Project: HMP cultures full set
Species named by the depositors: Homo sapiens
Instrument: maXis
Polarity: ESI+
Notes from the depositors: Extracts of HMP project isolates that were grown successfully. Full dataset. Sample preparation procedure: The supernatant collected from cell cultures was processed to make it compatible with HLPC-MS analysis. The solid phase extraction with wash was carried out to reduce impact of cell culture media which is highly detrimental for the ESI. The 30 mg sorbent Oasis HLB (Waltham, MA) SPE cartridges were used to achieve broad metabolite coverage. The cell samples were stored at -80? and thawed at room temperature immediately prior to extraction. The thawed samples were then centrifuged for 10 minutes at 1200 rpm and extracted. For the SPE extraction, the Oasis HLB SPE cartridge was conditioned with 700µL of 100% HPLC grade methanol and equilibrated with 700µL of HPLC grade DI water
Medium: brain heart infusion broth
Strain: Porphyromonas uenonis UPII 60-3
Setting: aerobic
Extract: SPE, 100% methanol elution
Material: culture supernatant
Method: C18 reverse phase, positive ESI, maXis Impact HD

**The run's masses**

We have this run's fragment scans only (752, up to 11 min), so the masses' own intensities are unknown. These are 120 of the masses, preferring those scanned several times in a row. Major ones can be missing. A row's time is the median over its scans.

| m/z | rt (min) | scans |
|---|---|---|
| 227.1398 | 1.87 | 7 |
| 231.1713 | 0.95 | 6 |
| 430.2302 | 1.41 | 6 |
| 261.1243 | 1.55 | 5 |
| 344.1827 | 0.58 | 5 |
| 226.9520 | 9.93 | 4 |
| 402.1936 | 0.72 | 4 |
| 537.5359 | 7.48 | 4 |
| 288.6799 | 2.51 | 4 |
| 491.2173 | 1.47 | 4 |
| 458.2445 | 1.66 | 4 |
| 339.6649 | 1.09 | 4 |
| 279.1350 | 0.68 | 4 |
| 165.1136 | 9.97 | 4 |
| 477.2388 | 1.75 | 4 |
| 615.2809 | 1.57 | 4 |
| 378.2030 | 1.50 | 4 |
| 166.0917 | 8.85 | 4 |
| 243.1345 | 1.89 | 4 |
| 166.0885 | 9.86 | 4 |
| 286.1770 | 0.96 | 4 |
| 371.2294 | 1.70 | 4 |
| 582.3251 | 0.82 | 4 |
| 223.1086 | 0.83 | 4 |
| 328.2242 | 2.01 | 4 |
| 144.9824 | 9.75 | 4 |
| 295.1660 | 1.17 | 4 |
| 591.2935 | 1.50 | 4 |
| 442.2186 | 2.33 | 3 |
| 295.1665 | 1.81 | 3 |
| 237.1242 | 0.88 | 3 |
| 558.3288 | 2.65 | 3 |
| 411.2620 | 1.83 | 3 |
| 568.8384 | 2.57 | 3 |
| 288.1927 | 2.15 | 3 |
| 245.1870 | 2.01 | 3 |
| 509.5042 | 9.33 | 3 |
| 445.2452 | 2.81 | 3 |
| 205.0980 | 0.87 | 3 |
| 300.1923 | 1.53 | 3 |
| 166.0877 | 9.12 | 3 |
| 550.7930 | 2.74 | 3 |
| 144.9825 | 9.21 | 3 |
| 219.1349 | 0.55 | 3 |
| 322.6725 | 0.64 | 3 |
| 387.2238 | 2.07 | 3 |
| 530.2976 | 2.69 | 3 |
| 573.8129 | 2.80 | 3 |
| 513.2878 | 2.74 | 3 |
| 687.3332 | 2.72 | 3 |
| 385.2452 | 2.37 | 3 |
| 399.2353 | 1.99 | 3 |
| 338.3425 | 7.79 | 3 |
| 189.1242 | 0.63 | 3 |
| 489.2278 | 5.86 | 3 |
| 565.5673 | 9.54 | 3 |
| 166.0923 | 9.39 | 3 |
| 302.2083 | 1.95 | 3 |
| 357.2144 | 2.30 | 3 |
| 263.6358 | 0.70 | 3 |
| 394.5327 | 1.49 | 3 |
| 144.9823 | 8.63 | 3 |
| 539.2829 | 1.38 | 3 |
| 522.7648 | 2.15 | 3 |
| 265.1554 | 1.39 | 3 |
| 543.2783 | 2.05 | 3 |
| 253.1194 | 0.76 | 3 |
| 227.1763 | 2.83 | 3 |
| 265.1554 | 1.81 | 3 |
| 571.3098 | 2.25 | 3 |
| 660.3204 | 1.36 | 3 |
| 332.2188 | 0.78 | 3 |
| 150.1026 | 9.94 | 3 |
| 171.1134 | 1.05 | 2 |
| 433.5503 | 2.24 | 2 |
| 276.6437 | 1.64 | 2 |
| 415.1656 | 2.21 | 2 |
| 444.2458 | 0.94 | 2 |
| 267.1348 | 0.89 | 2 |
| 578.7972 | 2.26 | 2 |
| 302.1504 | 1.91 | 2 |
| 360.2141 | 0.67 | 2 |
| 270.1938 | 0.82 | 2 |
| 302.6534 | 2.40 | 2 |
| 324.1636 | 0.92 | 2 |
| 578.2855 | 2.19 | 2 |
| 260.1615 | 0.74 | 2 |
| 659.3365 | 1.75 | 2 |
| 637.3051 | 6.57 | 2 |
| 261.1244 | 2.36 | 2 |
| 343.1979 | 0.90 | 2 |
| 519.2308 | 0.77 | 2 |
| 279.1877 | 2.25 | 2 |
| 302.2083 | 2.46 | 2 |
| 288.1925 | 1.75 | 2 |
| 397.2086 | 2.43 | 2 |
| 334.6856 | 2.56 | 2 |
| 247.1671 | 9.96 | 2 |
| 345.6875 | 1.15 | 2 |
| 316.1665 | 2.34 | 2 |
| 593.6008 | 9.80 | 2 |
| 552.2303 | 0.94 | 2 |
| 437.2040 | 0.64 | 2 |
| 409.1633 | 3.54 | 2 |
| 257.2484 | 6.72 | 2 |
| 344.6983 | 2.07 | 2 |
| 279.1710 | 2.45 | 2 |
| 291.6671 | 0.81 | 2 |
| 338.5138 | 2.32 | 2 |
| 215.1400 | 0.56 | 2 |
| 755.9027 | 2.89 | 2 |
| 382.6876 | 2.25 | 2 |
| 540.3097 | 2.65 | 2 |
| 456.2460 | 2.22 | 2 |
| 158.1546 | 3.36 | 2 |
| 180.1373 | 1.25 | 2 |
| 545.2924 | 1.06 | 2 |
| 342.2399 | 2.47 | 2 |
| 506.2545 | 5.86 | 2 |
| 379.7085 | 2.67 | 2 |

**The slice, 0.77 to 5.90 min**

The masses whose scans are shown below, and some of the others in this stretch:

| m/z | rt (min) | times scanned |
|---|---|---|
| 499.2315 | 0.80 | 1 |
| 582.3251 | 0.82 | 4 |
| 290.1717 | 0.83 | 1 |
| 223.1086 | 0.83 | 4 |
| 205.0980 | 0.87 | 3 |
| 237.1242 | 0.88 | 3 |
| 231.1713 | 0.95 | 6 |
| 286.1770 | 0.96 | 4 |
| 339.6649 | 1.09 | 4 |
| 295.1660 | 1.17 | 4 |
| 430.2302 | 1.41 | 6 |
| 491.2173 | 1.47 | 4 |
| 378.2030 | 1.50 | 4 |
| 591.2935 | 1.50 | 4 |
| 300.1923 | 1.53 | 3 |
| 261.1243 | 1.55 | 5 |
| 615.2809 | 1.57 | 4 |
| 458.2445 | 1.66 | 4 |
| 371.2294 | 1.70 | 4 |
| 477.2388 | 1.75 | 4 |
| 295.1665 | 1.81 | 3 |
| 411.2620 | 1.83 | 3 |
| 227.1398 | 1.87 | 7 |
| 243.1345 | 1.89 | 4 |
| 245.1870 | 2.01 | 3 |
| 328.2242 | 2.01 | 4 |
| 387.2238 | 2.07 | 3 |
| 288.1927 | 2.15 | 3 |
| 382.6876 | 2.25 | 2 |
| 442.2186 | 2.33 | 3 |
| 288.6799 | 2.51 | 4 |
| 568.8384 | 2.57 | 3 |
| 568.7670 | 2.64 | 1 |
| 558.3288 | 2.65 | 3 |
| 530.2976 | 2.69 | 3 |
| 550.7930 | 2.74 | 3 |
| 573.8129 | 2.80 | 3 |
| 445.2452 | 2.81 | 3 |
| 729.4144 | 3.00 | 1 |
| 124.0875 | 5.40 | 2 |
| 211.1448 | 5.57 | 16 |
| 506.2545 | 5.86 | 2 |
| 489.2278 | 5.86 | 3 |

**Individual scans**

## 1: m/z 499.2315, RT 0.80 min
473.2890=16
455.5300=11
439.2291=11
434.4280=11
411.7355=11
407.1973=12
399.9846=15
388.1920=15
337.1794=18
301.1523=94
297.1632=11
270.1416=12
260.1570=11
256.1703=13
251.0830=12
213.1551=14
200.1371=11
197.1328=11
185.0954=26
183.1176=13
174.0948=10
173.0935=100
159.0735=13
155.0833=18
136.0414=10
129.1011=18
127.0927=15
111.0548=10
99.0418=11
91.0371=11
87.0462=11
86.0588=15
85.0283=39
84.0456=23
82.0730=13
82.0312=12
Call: Mass differences fit C6H10O5 to 337.1794. By mass alone: 111.0548 C5H7N2O+, 86.0588 C4H8NO+, 85.0283 C4H5O2+.

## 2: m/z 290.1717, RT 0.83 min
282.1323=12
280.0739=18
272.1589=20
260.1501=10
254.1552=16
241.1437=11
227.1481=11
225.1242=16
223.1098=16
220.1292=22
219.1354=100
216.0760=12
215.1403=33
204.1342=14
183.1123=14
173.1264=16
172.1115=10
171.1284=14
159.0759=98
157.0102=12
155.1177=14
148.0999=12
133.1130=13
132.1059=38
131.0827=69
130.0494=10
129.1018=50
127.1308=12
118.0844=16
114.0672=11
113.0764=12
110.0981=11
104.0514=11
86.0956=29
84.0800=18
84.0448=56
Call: Mass differences fit C2H5NO2 to 215.1403. Tentative composition C12H24N3O5+.
Chance of each structure for C12H23N3O5 [M+H]+: Ala-Ser-Ile, CCC(C)C(NC(=O)C(CO)NC(=O)C(C)N)C(=O)O, p=0.14 | Ser-Ala-Ile, CCC(C)C(NC(=O)C(C)NC(=O)C(N)CO)C(=O)O, p=0.04 | CNCC(=O)NC(CO)C(=O)NC(CC(C)C)C(=O)O (in silico), p=0.03 | none of these, p=0.79

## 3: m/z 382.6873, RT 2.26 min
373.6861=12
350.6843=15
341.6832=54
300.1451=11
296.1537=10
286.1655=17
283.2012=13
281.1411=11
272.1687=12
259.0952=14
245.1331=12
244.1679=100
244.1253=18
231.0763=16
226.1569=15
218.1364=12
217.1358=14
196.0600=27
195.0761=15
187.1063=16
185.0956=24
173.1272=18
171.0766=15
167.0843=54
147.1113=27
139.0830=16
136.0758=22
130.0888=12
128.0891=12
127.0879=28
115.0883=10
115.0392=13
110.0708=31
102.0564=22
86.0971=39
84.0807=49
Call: By mass alone: 147.1113 C6H15N2O2+, 115.0392 C5H7O3+, 86.0971 C5H12N+, 84.0807 C5H10N+. Commonly read as 86.0971 (leucine or isoleucine immonium), 84.0807 (lysine or pipecolate immonium), though other structures fit.

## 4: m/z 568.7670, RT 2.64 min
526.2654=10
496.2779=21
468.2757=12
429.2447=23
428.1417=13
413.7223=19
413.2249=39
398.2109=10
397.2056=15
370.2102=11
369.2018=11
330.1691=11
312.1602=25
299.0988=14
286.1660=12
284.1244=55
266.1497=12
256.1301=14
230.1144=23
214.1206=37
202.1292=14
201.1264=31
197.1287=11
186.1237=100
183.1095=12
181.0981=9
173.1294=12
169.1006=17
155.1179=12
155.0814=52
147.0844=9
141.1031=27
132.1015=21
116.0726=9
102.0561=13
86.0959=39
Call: By mass alone: 169.1006 C13H13+, 86.0959 C5H12N+. Commonly read as 86.0959 (leucine or isoleucine immonium), though other structures fit.

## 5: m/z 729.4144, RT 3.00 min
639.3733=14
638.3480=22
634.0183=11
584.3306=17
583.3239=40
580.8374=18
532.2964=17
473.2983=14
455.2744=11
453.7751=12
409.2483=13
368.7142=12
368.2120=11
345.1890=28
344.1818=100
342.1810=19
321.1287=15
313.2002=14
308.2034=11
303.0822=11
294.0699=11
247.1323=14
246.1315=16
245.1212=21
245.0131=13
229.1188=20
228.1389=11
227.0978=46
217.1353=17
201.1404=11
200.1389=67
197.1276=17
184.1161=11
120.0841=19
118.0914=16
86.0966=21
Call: Mass differences fit C3H9NO2 to 638.3480. By mass alone: 86.0966 C5H12N+. Commonly read as 86.0966 (leucine or isoleucine immonium), though other structures fit.

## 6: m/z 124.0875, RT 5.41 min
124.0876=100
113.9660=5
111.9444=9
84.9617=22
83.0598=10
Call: Tentative composition C6H10N3+. A better scan would help confirm this.

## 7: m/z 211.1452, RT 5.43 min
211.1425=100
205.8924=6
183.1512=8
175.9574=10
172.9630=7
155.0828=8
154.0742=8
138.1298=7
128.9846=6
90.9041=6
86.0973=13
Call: Mass differences fit C4H8 to 155.0828. Tentative composition C11H19N2O2+.

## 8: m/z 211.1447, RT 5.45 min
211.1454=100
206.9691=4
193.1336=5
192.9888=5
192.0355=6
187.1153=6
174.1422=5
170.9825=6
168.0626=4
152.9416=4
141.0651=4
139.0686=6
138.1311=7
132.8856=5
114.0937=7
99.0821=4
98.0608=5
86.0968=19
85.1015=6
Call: Mass differences fit H2O to 193.1336. By mass alone: 141.0651 C6H9N2O2+, 98.0608 C5H8NO+, 86.0968 C5H12N+, 85.1015 C6H13+. Commonly read as 86.0968 (leucine or isoleucine immonium), though other structures fit.

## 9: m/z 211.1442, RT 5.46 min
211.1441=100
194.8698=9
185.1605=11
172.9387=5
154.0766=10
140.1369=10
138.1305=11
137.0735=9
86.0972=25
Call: C11H19N2O2+; most likely C11H18N2O2 as [M+H]+. No structure assigned.

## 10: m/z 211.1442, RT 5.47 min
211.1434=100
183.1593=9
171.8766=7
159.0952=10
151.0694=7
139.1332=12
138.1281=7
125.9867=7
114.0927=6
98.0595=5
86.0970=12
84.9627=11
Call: Tentative composition C11H19N2O2+.

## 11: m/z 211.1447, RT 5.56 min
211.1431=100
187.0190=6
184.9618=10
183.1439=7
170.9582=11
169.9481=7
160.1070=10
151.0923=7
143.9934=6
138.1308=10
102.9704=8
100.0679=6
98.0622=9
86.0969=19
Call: C11H19N2O2+; most likely C11H18N2O2 as [M+H]+. No structure assigned.

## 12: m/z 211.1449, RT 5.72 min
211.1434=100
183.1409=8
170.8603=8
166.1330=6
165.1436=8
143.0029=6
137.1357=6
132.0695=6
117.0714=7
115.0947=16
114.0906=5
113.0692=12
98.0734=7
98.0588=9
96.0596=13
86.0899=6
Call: Tentative composition C11H19N2O2+.

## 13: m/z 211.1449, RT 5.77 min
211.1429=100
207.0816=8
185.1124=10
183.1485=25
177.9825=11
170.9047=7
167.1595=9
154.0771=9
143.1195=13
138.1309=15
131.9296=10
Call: Mass differences fit CO to 183.1485. Tentatively Cyclo(proline-leucine), CC(C)CC1NC(=O)C2CCCN2C1=O or a related isomer (C11H18N2O2, [M+H]+).

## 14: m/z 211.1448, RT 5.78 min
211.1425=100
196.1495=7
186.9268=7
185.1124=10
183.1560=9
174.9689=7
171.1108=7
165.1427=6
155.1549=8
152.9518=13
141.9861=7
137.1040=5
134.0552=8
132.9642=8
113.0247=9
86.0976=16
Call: Ion formula C11H19N2O2+; adduct and structure open. A better scan would help confirm this.

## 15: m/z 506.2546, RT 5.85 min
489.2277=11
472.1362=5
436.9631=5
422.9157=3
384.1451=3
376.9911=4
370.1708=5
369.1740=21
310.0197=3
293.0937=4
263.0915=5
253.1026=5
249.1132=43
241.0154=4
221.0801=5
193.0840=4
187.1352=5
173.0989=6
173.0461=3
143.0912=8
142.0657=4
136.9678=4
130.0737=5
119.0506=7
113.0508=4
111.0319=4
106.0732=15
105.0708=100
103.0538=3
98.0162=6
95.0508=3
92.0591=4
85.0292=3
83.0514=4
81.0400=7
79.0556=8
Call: Mass differences fit NH3 to 489.2277. Ion formula C30H36NO6+; adduct and structure open. A better scan would help confirm this.

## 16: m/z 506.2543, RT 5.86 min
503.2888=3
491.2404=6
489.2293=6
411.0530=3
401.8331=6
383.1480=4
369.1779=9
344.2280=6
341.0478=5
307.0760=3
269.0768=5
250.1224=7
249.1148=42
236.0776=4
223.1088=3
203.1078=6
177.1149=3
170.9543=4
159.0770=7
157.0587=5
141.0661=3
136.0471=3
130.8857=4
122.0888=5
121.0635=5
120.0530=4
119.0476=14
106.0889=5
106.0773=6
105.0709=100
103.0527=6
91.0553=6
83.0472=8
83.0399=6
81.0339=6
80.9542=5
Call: Ion formula C30H36NO6+; adduct and structure open. A better scan would help confirm this.

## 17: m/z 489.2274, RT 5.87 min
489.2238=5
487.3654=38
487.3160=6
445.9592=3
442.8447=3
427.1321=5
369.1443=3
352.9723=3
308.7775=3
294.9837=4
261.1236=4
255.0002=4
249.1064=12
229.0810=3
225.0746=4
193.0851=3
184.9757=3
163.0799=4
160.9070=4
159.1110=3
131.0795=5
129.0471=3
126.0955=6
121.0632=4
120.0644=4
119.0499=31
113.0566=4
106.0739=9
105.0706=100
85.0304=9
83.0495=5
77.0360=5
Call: By mass alone: 105.0706 C8H9+, 83.0495 C5H7O+.

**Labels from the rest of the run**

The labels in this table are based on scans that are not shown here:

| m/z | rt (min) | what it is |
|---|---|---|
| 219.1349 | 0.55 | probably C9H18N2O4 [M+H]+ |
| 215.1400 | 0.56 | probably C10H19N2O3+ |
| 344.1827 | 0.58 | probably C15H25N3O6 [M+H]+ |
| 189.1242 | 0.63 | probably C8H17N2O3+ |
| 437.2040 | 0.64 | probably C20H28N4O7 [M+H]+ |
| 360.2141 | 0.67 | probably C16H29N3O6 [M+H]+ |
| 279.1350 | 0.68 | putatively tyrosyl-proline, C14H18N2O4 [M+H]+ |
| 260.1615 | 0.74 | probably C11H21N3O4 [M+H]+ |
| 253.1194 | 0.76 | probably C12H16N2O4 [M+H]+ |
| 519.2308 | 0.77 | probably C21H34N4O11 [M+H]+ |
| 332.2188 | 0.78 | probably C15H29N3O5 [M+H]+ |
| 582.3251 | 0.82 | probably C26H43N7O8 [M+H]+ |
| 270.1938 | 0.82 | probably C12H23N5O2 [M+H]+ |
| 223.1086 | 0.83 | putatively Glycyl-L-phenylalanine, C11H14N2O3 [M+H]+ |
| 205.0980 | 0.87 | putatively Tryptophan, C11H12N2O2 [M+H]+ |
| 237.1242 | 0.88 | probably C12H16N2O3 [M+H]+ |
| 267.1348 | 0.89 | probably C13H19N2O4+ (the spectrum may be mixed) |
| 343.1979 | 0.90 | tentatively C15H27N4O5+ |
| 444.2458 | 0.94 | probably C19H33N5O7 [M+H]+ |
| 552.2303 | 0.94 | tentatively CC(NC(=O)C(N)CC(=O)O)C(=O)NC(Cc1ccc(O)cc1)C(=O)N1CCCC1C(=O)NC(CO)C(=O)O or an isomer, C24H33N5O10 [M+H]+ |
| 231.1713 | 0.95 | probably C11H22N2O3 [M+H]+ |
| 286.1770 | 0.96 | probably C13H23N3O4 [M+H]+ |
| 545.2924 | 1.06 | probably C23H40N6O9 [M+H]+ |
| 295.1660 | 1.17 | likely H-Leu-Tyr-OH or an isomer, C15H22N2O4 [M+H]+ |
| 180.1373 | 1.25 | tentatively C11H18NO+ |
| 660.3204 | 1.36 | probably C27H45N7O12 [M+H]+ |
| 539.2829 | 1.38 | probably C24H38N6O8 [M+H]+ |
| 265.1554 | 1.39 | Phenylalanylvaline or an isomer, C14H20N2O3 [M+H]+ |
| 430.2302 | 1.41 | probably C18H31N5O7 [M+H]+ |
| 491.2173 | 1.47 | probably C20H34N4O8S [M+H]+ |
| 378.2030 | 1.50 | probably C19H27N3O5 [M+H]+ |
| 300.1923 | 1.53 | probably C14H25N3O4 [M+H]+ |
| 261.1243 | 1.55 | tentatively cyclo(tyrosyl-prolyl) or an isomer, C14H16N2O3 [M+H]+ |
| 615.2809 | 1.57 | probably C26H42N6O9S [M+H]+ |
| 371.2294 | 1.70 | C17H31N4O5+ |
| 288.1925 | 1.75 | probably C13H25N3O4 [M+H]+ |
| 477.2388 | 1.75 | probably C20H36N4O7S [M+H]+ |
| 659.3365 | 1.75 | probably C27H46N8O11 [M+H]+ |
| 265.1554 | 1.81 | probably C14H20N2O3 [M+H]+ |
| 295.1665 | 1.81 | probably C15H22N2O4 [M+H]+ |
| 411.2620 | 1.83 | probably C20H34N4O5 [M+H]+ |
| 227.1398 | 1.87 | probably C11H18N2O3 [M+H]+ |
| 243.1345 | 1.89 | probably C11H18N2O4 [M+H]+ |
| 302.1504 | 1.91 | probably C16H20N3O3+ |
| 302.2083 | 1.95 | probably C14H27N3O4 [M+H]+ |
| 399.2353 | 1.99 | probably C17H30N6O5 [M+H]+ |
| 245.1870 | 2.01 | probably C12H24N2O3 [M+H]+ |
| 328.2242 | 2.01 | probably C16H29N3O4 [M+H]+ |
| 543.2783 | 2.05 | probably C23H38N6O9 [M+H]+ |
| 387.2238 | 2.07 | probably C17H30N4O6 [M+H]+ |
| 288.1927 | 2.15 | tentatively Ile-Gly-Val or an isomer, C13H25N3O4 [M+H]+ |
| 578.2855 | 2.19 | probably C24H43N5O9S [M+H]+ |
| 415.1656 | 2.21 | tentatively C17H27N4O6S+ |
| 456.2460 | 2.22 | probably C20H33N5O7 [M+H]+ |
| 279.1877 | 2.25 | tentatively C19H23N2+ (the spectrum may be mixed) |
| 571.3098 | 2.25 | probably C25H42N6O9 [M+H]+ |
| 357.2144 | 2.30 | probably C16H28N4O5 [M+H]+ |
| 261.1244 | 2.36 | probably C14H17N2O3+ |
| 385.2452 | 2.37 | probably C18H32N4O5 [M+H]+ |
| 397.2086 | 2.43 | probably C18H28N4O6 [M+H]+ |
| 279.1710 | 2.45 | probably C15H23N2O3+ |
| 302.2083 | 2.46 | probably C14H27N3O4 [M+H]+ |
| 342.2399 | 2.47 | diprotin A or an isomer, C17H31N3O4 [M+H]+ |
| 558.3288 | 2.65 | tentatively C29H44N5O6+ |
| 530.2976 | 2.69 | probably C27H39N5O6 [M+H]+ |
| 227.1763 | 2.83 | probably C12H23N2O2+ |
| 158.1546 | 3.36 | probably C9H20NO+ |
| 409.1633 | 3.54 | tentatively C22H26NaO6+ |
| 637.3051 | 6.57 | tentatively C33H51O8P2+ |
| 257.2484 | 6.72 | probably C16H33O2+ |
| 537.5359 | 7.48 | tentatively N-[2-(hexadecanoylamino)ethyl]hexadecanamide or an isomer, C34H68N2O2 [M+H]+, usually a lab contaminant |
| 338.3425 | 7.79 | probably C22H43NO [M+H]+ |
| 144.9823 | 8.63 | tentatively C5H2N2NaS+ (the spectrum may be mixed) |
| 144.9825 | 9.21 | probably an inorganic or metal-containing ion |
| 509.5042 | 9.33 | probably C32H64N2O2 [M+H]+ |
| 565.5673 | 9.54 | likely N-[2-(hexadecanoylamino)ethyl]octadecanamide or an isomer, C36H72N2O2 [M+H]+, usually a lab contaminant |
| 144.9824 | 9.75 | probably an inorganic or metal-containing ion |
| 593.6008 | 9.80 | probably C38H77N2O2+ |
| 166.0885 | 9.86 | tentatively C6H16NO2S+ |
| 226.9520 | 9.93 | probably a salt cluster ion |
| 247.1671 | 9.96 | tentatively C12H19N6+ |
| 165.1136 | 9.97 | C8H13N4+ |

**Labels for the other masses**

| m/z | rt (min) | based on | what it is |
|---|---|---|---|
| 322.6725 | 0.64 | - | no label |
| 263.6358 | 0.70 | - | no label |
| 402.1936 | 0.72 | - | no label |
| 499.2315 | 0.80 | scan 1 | no label |
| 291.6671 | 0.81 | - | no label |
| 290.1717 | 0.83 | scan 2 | tentatively C12H24N3O5+ |
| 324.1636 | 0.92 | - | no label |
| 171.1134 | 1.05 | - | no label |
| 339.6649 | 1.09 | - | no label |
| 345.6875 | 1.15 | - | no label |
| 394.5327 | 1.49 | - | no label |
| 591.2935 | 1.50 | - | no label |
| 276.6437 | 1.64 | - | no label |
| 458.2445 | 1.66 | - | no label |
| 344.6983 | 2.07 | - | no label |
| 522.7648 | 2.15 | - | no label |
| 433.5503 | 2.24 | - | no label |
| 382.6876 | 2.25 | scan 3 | no label |
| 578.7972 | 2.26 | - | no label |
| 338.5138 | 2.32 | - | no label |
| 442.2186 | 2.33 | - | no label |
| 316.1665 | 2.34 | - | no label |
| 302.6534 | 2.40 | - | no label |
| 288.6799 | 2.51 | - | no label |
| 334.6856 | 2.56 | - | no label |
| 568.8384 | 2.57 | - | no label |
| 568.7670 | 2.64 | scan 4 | no label |
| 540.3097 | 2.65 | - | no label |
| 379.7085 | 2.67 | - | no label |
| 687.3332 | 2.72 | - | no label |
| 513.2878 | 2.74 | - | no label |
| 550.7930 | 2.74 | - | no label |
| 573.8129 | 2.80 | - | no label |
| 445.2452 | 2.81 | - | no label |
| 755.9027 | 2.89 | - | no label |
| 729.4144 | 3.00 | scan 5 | no label |
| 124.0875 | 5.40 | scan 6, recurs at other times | tentatively C6H10N3+ (perhaps background, or a peak's tail) |
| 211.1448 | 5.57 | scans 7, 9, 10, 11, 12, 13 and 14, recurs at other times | tentatively Cyclo(proline-leucine) or an isomer, C11H18N2O2 [M+H]+ (perhaps background, or a peak's tail) |
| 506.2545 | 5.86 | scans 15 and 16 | probably C30H36NO6+ |
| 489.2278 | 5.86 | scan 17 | no label |
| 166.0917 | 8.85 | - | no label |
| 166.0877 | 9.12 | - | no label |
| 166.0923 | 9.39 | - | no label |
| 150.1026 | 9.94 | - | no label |